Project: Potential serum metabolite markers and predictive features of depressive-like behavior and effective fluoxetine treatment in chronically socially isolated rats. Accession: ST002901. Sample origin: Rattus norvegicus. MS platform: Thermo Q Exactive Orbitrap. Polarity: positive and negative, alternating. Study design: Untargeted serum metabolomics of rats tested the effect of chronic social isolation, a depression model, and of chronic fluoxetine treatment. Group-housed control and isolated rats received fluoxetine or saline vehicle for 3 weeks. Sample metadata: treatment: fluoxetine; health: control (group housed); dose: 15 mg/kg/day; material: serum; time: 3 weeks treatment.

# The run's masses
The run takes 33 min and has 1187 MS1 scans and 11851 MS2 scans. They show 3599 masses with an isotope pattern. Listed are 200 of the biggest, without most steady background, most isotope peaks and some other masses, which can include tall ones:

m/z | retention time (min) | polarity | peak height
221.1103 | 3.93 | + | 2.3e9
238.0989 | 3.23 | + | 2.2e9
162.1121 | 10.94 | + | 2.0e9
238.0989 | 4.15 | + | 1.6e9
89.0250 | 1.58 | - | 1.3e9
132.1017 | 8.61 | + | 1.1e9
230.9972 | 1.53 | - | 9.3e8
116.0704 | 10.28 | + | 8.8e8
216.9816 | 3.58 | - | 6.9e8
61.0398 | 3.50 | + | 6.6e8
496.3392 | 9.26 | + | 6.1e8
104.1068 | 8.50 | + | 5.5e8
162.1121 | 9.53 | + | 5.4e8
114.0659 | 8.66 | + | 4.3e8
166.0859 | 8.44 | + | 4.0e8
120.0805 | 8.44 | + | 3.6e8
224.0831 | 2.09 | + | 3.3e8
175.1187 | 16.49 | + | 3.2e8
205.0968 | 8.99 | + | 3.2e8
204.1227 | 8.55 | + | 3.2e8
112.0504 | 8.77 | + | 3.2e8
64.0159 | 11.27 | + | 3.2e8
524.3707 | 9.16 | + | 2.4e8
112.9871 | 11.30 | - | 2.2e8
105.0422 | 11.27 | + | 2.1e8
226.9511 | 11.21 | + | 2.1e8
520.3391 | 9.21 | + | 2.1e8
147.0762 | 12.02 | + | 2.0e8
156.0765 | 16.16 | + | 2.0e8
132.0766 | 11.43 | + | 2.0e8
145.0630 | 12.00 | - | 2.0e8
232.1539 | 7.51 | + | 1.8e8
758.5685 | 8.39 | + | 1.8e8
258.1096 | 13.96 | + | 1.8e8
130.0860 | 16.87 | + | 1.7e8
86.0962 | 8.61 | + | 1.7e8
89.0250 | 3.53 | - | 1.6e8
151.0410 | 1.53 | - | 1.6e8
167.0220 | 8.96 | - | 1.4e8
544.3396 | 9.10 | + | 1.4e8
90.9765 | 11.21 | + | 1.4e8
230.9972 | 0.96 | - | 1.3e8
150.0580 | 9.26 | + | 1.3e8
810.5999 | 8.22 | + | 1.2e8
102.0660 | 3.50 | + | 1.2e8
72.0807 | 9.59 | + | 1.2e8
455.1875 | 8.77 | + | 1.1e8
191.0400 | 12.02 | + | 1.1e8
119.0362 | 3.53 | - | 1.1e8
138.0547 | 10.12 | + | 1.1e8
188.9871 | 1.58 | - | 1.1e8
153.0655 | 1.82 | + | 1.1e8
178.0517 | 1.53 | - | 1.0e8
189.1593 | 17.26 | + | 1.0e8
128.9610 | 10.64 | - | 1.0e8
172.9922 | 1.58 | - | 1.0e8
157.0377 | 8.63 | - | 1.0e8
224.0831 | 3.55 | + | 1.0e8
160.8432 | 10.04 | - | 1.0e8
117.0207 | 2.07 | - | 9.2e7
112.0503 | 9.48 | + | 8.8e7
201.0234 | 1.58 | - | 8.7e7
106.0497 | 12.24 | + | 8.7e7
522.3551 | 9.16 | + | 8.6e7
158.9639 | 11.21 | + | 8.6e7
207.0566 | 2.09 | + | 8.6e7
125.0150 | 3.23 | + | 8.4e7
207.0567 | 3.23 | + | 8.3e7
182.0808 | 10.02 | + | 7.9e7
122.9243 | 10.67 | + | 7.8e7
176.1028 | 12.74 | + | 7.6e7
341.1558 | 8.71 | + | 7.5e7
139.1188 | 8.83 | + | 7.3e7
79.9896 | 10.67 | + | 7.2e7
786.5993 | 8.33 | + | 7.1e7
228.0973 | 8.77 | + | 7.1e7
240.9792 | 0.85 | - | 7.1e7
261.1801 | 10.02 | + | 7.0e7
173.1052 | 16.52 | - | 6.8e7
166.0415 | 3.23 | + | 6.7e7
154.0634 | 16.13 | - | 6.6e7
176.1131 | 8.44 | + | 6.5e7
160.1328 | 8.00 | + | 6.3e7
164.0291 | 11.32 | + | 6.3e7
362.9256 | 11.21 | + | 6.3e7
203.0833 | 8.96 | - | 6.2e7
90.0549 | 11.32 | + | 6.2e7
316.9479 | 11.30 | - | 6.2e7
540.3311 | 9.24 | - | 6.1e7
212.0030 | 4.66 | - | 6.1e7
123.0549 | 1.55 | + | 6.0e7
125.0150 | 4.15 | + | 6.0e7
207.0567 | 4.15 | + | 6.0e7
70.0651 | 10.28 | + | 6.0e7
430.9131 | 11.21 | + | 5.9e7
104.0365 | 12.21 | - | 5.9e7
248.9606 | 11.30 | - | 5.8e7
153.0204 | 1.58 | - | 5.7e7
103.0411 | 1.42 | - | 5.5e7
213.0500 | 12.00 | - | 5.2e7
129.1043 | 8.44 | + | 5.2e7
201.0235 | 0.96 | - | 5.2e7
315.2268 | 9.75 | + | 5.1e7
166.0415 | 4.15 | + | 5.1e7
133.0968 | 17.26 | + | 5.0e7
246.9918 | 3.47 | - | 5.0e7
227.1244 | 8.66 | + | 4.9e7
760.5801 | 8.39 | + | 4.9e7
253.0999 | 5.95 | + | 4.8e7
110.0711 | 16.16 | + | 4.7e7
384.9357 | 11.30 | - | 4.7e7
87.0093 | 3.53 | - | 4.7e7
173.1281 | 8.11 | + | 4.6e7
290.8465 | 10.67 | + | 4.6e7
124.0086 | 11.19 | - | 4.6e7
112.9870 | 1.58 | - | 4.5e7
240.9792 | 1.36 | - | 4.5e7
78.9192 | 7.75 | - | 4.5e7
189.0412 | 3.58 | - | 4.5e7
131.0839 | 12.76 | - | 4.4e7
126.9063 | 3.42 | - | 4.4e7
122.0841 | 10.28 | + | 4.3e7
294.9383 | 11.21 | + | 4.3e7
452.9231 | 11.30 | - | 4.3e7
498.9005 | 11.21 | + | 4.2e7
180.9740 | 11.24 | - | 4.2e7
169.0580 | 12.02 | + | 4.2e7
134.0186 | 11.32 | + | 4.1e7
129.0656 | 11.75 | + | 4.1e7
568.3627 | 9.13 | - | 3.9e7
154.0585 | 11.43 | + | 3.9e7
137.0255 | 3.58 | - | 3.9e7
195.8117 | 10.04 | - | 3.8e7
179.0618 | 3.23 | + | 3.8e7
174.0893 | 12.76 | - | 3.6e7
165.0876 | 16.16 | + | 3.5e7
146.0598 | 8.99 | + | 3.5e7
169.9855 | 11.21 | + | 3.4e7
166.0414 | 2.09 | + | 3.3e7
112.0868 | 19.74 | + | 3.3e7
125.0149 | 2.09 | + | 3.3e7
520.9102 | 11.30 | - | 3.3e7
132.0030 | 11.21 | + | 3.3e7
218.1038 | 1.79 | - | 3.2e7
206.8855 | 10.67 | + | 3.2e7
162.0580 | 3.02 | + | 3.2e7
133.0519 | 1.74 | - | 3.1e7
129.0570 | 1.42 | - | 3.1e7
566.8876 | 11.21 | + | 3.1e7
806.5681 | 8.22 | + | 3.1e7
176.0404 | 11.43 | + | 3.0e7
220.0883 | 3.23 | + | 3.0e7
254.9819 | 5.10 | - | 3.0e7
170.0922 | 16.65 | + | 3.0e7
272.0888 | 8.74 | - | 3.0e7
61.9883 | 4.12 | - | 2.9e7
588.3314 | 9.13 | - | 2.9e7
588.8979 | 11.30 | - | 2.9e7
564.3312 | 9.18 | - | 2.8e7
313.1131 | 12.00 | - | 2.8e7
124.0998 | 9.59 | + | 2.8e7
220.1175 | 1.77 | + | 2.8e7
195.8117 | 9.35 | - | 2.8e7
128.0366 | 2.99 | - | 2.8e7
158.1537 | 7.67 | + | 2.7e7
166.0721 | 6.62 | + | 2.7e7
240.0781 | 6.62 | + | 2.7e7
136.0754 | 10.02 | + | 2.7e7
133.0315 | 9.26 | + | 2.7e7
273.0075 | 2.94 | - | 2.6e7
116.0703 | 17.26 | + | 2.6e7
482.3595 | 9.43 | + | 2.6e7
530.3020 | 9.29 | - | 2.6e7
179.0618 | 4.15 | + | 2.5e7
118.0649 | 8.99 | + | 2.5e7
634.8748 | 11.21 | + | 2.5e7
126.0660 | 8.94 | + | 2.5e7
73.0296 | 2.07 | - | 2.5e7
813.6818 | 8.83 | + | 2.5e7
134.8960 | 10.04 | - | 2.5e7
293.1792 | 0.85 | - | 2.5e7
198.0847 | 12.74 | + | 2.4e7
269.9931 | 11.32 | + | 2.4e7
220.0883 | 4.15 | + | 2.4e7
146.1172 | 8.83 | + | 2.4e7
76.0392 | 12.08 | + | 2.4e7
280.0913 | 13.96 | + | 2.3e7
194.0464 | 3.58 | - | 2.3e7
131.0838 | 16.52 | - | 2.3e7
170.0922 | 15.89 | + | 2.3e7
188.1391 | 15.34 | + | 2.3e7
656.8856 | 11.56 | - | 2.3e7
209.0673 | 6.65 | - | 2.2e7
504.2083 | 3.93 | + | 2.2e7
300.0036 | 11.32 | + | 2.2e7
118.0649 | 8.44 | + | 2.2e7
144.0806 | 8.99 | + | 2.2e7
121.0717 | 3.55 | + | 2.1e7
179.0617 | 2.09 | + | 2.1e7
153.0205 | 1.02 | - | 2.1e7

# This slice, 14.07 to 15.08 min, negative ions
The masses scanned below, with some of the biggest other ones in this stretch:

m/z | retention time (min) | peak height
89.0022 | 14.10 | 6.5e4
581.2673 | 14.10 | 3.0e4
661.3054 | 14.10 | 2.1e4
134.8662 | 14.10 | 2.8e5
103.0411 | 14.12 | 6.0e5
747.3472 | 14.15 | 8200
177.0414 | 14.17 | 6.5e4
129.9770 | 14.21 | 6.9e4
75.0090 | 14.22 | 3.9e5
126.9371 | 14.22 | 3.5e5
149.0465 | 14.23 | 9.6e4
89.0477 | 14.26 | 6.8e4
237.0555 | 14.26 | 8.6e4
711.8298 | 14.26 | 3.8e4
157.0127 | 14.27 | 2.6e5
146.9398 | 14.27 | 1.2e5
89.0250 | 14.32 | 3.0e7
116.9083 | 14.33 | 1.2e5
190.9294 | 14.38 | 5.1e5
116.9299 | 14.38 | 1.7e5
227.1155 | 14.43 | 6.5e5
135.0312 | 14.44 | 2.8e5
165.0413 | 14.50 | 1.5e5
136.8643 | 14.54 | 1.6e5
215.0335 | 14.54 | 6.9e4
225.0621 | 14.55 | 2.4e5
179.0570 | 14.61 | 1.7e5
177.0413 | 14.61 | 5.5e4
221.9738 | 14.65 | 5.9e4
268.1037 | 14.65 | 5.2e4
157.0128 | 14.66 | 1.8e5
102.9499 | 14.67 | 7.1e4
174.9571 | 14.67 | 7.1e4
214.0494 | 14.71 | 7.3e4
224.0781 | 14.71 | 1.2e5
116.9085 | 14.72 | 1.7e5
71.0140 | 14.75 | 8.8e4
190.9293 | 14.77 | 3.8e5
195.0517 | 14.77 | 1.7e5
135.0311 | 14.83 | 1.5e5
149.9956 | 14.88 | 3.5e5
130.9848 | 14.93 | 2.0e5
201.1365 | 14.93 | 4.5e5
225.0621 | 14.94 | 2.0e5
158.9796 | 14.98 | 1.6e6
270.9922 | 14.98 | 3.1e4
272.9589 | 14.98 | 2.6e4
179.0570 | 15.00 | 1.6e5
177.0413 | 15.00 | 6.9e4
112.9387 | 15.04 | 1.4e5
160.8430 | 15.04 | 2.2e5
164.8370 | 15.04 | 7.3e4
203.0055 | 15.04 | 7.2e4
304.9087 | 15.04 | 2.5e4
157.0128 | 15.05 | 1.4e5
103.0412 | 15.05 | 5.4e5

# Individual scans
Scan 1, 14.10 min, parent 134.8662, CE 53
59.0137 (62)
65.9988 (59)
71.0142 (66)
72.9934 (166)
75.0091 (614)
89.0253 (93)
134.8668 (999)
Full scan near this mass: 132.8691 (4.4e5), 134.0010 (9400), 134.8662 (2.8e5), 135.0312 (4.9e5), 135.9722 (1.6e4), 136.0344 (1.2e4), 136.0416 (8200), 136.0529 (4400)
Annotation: No confident match or formula. The spectrum may be mixed.

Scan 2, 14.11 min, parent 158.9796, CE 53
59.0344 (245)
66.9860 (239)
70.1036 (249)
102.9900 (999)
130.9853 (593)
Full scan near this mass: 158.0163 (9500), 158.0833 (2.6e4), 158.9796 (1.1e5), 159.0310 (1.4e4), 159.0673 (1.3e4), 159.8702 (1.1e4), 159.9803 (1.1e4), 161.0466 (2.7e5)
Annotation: Reads as inorganic or metal-containing ion. A better scan would help confirm this. Confidence 0.78.

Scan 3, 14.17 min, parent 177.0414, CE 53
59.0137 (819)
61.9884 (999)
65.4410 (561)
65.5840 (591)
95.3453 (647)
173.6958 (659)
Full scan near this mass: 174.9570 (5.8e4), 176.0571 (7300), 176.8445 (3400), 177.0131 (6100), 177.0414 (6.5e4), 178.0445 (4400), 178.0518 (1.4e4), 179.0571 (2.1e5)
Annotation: Ion formula probably C7H5N4O2-. This ion alone may not settle the call. Some main peaks are unassigned, so the spectrum may be mixed.

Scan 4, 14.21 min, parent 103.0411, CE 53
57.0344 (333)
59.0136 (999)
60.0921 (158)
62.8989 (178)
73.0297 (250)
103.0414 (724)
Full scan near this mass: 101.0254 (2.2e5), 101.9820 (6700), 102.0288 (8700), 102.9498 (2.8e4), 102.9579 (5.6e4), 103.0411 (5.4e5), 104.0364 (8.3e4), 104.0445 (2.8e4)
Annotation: Not annotated.

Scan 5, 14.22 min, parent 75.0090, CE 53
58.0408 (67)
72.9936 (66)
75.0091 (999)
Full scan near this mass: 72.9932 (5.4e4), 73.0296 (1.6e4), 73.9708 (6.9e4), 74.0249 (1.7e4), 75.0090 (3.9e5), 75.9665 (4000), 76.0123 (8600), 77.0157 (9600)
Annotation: Ion formula C2H3O3-; adduct and structure open.

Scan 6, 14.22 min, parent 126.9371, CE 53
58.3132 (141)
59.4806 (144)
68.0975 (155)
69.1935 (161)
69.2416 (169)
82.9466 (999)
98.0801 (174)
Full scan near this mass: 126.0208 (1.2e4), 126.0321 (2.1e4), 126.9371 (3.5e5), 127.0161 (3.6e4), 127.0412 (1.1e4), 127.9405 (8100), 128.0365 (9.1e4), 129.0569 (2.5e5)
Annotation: Reads as inorganic or metal-containing ion. Confidence 0.80.

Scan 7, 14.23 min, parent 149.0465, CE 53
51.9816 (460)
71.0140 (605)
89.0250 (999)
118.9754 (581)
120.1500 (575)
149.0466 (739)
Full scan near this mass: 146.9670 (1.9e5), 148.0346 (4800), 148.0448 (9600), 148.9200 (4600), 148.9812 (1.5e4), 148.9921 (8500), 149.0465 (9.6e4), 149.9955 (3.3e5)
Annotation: Ion formula probably C6H5N4O-. Some main peaks are unassigned, so the spectrum may be mixed.

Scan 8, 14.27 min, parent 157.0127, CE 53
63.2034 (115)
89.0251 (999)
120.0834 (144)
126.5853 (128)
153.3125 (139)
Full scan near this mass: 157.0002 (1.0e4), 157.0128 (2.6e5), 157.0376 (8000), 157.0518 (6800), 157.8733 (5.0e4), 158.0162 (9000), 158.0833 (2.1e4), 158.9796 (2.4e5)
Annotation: Ion formula probably C5H2N4NaO-. This ion alone may not settle the call. Some main peaks are unassigned, so the spectrum may be mixed.

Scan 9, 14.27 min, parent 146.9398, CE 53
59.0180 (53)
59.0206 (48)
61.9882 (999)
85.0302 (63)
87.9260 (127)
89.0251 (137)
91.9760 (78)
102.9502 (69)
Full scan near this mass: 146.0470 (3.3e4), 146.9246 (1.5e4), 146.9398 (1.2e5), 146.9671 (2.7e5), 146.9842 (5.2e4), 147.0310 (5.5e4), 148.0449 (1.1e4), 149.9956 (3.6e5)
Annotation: Reads as inorganic or metal-containing ion. A better scan would help confirm this. Confidence 0.78. The spectrum may be mixed.

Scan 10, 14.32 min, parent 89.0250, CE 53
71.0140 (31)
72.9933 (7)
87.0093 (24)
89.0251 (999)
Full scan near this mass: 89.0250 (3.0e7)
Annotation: Ion C3H5O3-, likely [M-H]- of C3H6O3; structure open. Confidence 0.84.
Chance of each structure for C3H6O3 [M-H]-:
  Lactic acid, CC(O)C(=O)O (0.17)
  1,1-dihydroxypropan-2-one, CC(=O)C(O)O (0.08)
  Dihydroxyacetone, O=C(CO)CO (0.06)
  prop-2-ene-1,1,2-triol, C=C(O)C(O)O (0.05)
  3,3-dihydroxypropanal, O=CCC(O)O (0.04)
  none of these (0.60)
Annotated peaks:
  89.0251 C3H5O3- (precursor)
  72.9933 C2HO3-
  71.0140 C3H3O2-

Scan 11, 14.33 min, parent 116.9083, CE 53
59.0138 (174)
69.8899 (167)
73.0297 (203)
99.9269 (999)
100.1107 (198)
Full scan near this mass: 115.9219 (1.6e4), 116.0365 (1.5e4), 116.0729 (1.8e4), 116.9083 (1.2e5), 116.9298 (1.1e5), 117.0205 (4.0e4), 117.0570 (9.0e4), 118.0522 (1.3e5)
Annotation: Not annotated. The spectrum may be mixed.

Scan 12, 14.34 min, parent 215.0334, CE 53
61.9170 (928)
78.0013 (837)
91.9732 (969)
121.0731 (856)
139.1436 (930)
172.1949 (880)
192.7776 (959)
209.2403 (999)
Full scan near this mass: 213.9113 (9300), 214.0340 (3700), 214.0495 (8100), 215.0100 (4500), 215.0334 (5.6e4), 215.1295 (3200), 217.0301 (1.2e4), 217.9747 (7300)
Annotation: Ion formula probably C7H8ClN4O2-. This ion alone may not settle the call. Some main peaks are unassigned, so the spectrum may be mixed.

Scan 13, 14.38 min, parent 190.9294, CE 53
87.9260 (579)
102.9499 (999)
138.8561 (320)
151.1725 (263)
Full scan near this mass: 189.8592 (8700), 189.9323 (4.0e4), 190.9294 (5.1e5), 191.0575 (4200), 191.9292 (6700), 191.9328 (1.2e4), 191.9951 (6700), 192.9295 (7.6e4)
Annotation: Reads as inorganic or metal-containing ion. Confidence 0.65.

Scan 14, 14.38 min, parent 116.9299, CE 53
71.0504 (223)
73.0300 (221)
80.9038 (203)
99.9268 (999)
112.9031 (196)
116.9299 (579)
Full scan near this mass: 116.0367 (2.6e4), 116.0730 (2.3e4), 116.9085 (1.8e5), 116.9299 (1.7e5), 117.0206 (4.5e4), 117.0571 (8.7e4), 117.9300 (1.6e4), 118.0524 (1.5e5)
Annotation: Reads as inorganic or metal-containing ion. Confidence 0.65. The spectrum may be mixed.

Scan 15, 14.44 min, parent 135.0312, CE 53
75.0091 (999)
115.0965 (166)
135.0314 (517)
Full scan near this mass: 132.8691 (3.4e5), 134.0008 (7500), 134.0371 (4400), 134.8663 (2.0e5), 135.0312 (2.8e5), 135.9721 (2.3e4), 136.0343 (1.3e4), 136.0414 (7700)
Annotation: Ion formula probably C5H3N4O-. This ion alone may not settle the call.

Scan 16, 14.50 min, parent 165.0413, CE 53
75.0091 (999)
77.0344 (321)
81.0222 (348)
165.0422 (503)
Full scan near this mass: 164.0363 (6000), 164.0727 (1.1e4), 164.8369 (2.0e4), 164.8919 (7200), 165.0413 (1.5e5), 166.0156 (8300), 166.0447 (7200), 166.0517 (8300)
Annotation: Ion formula probably C6H5N4O2-.

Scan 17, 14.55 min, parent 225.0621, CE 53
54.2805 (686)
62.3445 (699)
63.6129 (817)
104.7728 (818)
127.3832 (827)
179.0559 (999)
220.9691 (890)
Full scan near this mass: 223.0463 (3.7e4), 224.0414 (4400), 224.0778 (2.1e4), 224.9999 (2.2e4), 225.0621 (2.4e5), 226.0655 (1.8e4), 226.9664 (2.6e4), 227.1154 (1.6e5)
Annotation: Ion formula probably C8H9N4O4-. This ion alone may not settle the call. Some main peaks are unassigned, so the spectrum may be mixed.

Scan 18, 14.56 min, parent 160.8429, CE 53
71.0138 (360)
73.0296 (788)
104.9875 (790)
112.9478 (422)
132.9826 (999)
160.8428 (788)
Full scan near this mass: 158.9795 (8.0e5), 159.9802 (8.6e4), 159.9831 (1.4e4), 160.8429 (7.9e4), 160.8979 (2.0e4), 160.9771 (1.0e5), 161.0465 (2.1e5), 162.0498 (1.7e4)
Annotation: Reads as inorganic or metal-containing ion. Confidence 0.65. The spectrum may be mixed.

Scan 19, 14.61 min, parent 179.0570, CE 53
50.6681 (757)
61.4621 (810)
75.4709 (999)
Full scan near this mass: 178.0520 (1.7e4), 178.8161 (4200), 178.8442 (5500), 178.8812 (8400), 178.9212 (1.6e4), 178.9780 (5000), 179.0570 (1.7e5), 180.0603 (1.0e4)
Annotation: Ion formula probably C7H7N4O2-. A better scan would help confirm this. Some main peaks are unassigned, so the spectrum may be mixed.

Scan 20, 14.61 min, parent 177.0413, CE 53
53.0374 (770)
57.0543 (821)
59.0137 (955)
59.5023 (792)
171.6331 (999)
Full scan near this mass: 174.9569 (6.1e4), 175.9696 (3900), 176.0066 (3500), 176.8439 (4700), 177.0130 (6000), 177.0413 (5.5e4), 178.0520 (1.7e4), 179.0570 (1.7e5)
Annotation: Ion formula probably C7H5N4O2-. Some main peaks are unassigned, so the spectrum may be mixed.

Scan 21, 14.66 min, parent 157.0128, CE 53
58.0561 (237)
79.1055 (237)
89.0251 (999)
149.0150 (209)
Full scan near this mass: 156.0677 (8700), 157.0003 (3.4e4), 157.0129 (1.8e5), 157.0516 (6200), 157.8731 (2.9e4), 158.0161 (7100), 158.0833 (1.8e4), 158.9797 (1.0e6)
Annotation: Ion formula probably C5H2N4NaO-. This ion alone may not settle the call. Some main peaks are unassigned, so the spectrum may be mixed.

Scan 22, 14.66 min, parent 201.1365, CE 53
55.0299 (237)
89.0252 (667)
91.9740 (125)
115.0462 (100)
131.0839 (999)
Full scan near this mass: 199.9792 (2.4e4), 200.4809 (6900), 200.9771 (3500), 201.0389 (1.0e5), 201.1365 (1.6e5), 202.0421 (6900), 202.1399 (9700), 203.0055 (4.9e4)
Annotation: Unassigned.

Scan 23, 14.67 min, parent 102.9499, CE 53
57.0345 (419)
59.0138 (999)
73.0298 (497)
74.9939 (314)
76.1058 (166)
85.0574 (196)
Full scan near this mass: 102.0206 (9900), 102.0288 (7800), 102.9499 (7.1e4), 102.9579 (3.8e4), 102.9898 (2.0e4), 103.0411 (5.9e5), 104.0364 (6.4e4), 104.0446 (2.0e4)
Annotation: Not annotated. The spectrum may be mixed.

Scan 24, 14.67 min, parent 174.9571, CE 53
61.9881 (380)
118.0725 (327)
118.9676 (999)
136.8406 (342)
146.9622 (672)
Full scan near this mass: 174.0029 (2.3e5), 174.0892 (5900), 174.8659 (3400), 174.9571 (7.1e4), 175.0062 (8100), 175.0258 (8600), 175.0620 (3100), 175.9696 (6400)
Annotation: Reads as inorganic or metal-containing ion. Confidence 0.65.

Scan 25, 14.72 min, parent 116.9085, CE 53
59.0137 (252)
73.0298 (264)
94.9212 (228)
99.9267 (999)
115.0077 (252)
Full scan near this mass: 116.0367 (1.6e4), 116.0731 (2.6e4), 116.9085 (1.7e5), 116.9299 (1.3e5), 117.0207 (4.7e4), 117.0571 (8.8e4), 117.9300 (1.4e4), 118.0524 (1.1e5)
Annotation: Reads as inorganic or metal-containing ion. A better scan would help confirm this. Confidence 0.78. The spectrum may be mixed.

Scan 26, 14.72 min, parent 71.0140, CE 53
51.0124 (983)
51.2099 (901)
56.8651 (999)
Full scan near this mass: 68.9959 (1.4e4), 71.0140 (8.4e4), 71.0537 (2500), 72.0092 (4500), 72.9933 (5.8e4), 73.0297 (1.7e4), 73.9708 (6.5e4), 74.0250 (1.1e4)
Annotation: Ion formula probably C3H3O2-. This ion alone may not settle the call. Some main peaks are unassigned, so the spectrum may be mixed.

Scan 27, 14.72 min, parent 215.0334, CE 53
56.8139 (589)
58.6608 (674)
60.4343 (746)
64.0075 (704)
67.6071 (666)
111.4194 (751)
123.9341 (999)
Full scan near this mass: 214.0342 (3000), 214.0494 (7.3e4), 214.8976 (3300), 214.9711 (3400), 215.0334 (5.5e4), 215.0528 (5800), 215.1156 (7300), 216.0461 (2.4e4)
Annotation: Ion formula probably C7H8ClN4O2-. This ion alone may not settle the call. Some main peaks are unassigned, so the spectrum may be mixed.

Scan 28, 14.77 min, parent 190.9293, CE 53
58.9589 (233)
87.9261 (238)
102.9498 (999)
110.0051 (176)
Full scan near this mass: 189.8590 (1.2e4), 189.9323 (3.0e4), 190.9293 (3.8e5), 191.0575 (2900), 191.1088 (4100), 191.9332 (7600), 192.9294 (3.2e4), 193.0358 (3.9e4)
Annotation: Reads as inorganic or metal-containing ion. Confidence 0.80.

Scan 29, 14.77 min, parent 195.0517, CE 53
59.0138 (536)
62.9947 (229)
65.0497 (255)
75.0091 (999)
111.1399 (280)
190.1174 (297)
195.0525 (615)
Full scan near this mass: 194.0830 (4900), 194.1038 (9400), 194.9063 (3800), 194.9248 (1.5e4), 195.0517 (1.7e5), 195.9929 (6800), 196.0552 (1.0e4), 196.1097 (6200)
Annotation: No annotation.

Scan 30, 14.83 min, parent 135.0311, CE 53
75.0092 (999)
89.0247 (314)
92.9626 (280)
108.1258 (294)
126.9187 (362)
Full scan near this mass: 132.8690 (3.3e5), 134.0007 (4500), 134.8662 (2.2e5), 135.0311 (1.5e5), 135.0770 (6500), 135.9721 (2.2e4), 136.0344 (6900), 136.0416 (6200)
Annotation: Ion formula probably C5H3N4O-. The spectrum may be mixed.

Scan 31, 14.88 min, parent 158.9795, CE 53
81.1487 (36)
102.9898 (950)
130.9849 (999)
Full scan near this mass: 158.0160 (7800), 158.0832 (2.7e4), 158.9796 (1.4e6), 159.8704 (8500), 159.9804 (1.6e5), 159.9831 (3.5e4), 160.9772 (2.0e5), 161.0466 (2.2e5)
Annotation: Reads as inorganic or metal-containing ion. A better scan would help confirm this. Confidence 0.78.

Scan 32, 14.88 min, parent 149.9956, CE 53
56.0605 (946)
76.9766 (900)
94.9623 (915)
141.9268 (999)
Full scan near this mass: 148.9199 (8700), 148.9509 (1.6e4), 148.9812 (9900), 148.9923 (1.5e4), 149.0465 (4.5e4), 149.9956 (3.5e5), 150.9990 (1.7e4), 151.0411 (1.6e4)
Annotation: Reads as inorganic or metal-containing ion. Confidence 0.65.

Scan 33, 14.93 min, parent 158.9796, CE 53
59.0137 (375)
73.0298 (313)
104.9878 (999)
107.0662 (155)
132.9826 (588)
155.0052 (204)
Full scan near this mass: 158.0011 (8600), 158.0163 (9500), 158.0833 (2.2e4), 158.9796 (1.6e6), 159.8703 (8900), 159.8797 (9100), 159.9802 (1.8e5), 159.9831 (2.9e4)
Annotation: Reads as inorganic or metal-containing ion. A better scan would help confirm this. Confidence 0.78.

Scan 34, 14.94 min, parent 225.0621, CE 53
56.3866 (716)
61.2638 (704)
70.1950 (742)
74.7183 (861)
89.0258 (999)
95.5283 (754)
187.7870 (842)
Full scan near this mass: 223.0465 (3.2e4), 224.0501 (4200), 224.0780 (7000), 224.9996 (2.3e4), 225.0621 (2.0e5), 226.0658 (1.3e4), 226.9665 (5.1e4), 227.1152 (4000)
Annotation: Ion formula probably C8H9N4O4-. This ion alone may not settle the call. Some main peaks are unassigned, so the spectrum may be mixed.

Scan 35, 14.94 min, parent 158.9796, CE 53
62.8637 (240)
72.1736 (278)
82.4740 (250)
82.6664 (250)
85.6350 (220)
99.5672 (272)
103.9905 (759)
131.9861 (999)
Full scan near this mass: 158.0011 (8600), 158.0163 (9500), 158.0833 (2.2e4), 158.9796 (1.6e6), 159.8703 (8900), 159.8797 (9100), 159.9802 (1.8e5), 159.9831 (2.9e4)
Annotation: Reads as inorganic or metal-containing ion. A better scan would help confirm this. Confidence 0.78.

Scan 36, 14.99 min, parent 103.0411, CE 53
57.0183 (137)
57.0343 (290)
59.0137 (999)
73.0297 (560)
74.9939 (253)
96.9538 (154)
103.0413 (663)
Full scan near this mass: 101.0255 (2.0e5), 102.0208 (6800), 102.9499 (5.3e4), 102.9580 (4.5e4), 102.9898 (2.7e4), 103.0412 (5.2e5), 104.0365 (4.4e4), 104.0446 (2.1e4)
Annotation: Unassigned.

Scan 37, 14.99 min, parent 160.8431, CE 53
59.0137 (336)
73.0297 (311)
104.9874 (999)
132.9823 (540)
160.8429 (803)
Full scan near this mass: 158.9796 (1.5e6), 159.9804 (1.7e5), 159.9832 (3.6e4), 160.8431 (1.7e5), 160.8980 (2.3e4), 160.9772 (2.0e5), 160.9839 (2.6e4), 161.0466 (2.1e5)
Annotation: Reads as inorganic or metal-containing ion. Confidence 0.80. The spectrum may be mixed.

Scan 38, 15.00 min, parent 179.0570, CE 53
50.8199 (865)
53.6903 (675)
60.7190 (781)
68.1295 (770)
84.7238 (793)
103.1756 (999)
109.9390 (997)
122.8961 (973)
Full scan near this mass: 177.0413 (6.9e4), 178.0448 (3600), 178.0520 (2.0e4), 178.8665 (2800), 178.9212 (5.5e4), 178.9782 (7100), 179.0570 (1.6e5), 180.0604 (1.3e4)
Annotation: Ion formula probably C7H7N4O2-. A better scan would help confirm this. Some main peaks are unassigned, so the spectrum may be mixed.

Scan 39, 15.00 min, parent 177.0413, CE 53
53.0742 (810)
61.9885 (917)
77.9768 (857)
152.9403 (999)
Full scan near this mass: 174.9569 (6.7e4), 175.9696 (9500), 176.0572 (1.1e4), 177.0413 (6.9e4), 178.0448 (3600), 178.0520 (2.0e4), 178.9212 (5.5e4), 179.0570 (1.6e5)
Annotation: Ion formula probably C7H5N4O2-. Some main peaks are unassigned, so the spectrum may be mixed.

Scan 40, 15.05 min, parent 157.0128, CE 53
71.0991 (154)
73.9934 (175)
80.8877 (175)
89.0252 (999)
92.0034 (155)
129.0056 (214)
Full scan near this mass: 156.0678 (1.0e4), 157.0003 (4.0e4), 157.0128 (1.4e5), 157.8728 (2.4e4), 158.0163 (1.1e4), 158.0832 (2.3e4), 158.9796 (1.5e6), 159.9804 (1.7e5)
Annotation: Ion formula probably C5H2N4NaO-. This ion alone may not settle the call. Some main peaks are unassigned, so the spectrum may be mixed.

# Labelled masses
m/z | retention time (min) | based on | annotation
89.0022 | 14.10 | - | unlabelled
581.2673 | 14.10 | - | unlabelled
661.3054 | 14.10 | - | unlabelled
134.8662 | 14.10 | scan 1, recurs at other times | unlabelled (perhaps background, or a peak's tail)
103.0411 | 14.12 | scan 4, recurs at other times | unlabelled (perhaps background, or a peak's tail)
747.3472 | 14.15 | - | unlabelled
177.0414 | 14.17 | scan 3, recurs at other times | tentatively C7H5N4O2- (the spectrum may be mixed) (perhaps background, or a peak's tail)
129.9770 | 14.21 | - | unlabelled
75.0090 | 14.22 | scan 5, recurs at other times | probably C2H3O3- (perhaps background, or a peak's tail)
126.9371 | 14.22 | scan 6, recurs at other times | probably an inorganic or metal-containing ion (perhaps background, or a peak's tail)
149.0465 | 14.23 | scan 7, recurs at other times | tentatively C6H5N4O- (the spectrum may be mixed) (perhaps background, or a peak's tail)
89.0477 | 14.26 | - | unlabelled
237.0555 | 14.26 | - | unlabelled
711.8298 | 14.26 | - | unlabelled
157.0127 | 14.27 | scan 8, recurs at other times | tentatively C5H2N4NaO- (the spectrum may be mixed) (perhaps background, or a peak's tail)
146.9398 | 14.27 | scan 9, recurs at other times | probably an inorganic or metal-containing ion (perhaps background, or a peak's tail)
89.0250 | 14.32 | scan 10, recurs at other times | probably C3H6O3 [M-H]- (perhaps background, or a peak's tail)
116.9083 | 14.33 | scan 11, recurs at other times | unlabelled (perhaps background, or a peak's tail)
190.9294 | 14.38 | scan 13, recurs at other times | probably an inorganic or metal-containing ion (perhaps background, or a peak's tail)
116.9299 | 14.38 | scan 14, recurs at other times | probably an inorganic or metal-containing ion (perhaps background, or a peak's tail)
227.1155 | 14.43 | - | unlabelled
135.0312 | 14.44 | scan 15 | tentatively C5H3N4O-
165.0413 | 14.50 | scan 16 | tentatively C6H5N4O2-
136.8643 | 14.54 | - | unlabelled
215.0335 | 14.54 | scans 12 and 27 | tentatively C7H8ClN4O2- (the spectrum may be mixed)
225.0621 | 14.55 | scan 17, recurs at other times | tentatively C8H9N4O4- (the spectrum may be mixed) (perhaps background, or a peak's tail)
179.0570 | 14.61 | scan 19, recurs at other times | tentatively C7H7N4O2- (the spectrum may be mixed) (perhaps background, or a peak's tail)
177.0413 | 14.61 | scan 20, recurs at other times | tentatively C7H5N4O2- (the spectrum may be mixed) (perhaps background, or a peak's tail)
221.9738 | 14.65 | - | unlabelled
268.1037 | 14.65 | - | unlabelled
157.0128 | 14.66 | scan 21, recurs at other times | tentatively C5H2N4NaO- (the spectrum may be mixed) (perhaps background, or a peak's tail)
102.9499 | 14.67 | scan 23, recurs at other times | unlabelled (perhaps background, or a peak's tail)
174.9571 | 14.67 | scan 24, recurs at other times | probably an inorganic or metal-containing ion (perhaps background, or a peak's tail)
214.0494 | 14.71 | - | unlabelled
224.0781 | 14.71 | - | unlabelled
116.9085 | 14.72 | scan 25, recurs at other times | probably an inorganic or metal-containing ion (perhaps background, or a peak's tail)
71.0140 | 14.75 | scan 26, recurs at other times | tentatively C3H3O2- (the spectrum may be mixed) (perhaps background, or a peak's tail)
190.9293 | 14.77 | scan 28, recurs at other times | probably an inorganic or metal-containing ion (perhaps background, or a peak's tail)
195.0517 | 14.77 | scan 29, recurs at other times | unlabelled (perhaps background, or a peak's tail)
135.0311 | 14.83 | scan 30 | tentatively C5H3N4O- (the spectrum may be mixed)
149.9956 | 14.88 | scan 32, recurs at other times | probably an inorganic or metal-containing ion (perhaps background, or a peak's tail)
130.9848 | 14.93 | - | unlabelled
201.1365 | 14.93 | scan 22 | unlabelled
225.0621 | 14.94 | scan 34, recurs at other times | tentatively C8H9N4O4- (the spectrum may be mixed) (perhaps background, or a peak's tail)
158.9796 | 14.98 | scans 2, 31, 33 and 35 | probably an inorganic or metal-containing ion
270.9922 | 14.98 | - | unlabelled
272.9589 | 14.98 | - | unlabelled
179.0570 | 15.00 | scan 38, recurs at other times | tentatively C7H7N4O2- (the spectrum may be mixed) (perhaps background, or a peak's tail)
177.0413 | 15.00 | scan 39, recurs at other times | tentatively C7H5N4O2- (the spectrum may be mixed) (perhaps background, or a peak's tail)
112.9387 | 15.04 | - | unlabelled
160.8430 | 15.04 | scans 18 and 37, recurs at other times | probably an inorganic or metal-containing ion (perhaps background, or a peak's tail)
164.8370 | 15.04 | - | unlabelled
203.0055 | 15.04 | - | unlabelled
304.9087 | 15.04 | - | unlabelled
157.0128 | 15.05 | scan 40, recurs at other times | tentatively C5H2N4NaO- (the spectrum may be mixed) (perhaps background, or a peak's tail)
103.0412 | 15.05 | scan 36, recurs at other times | unlabelled (perhaps background, or a peak's tail)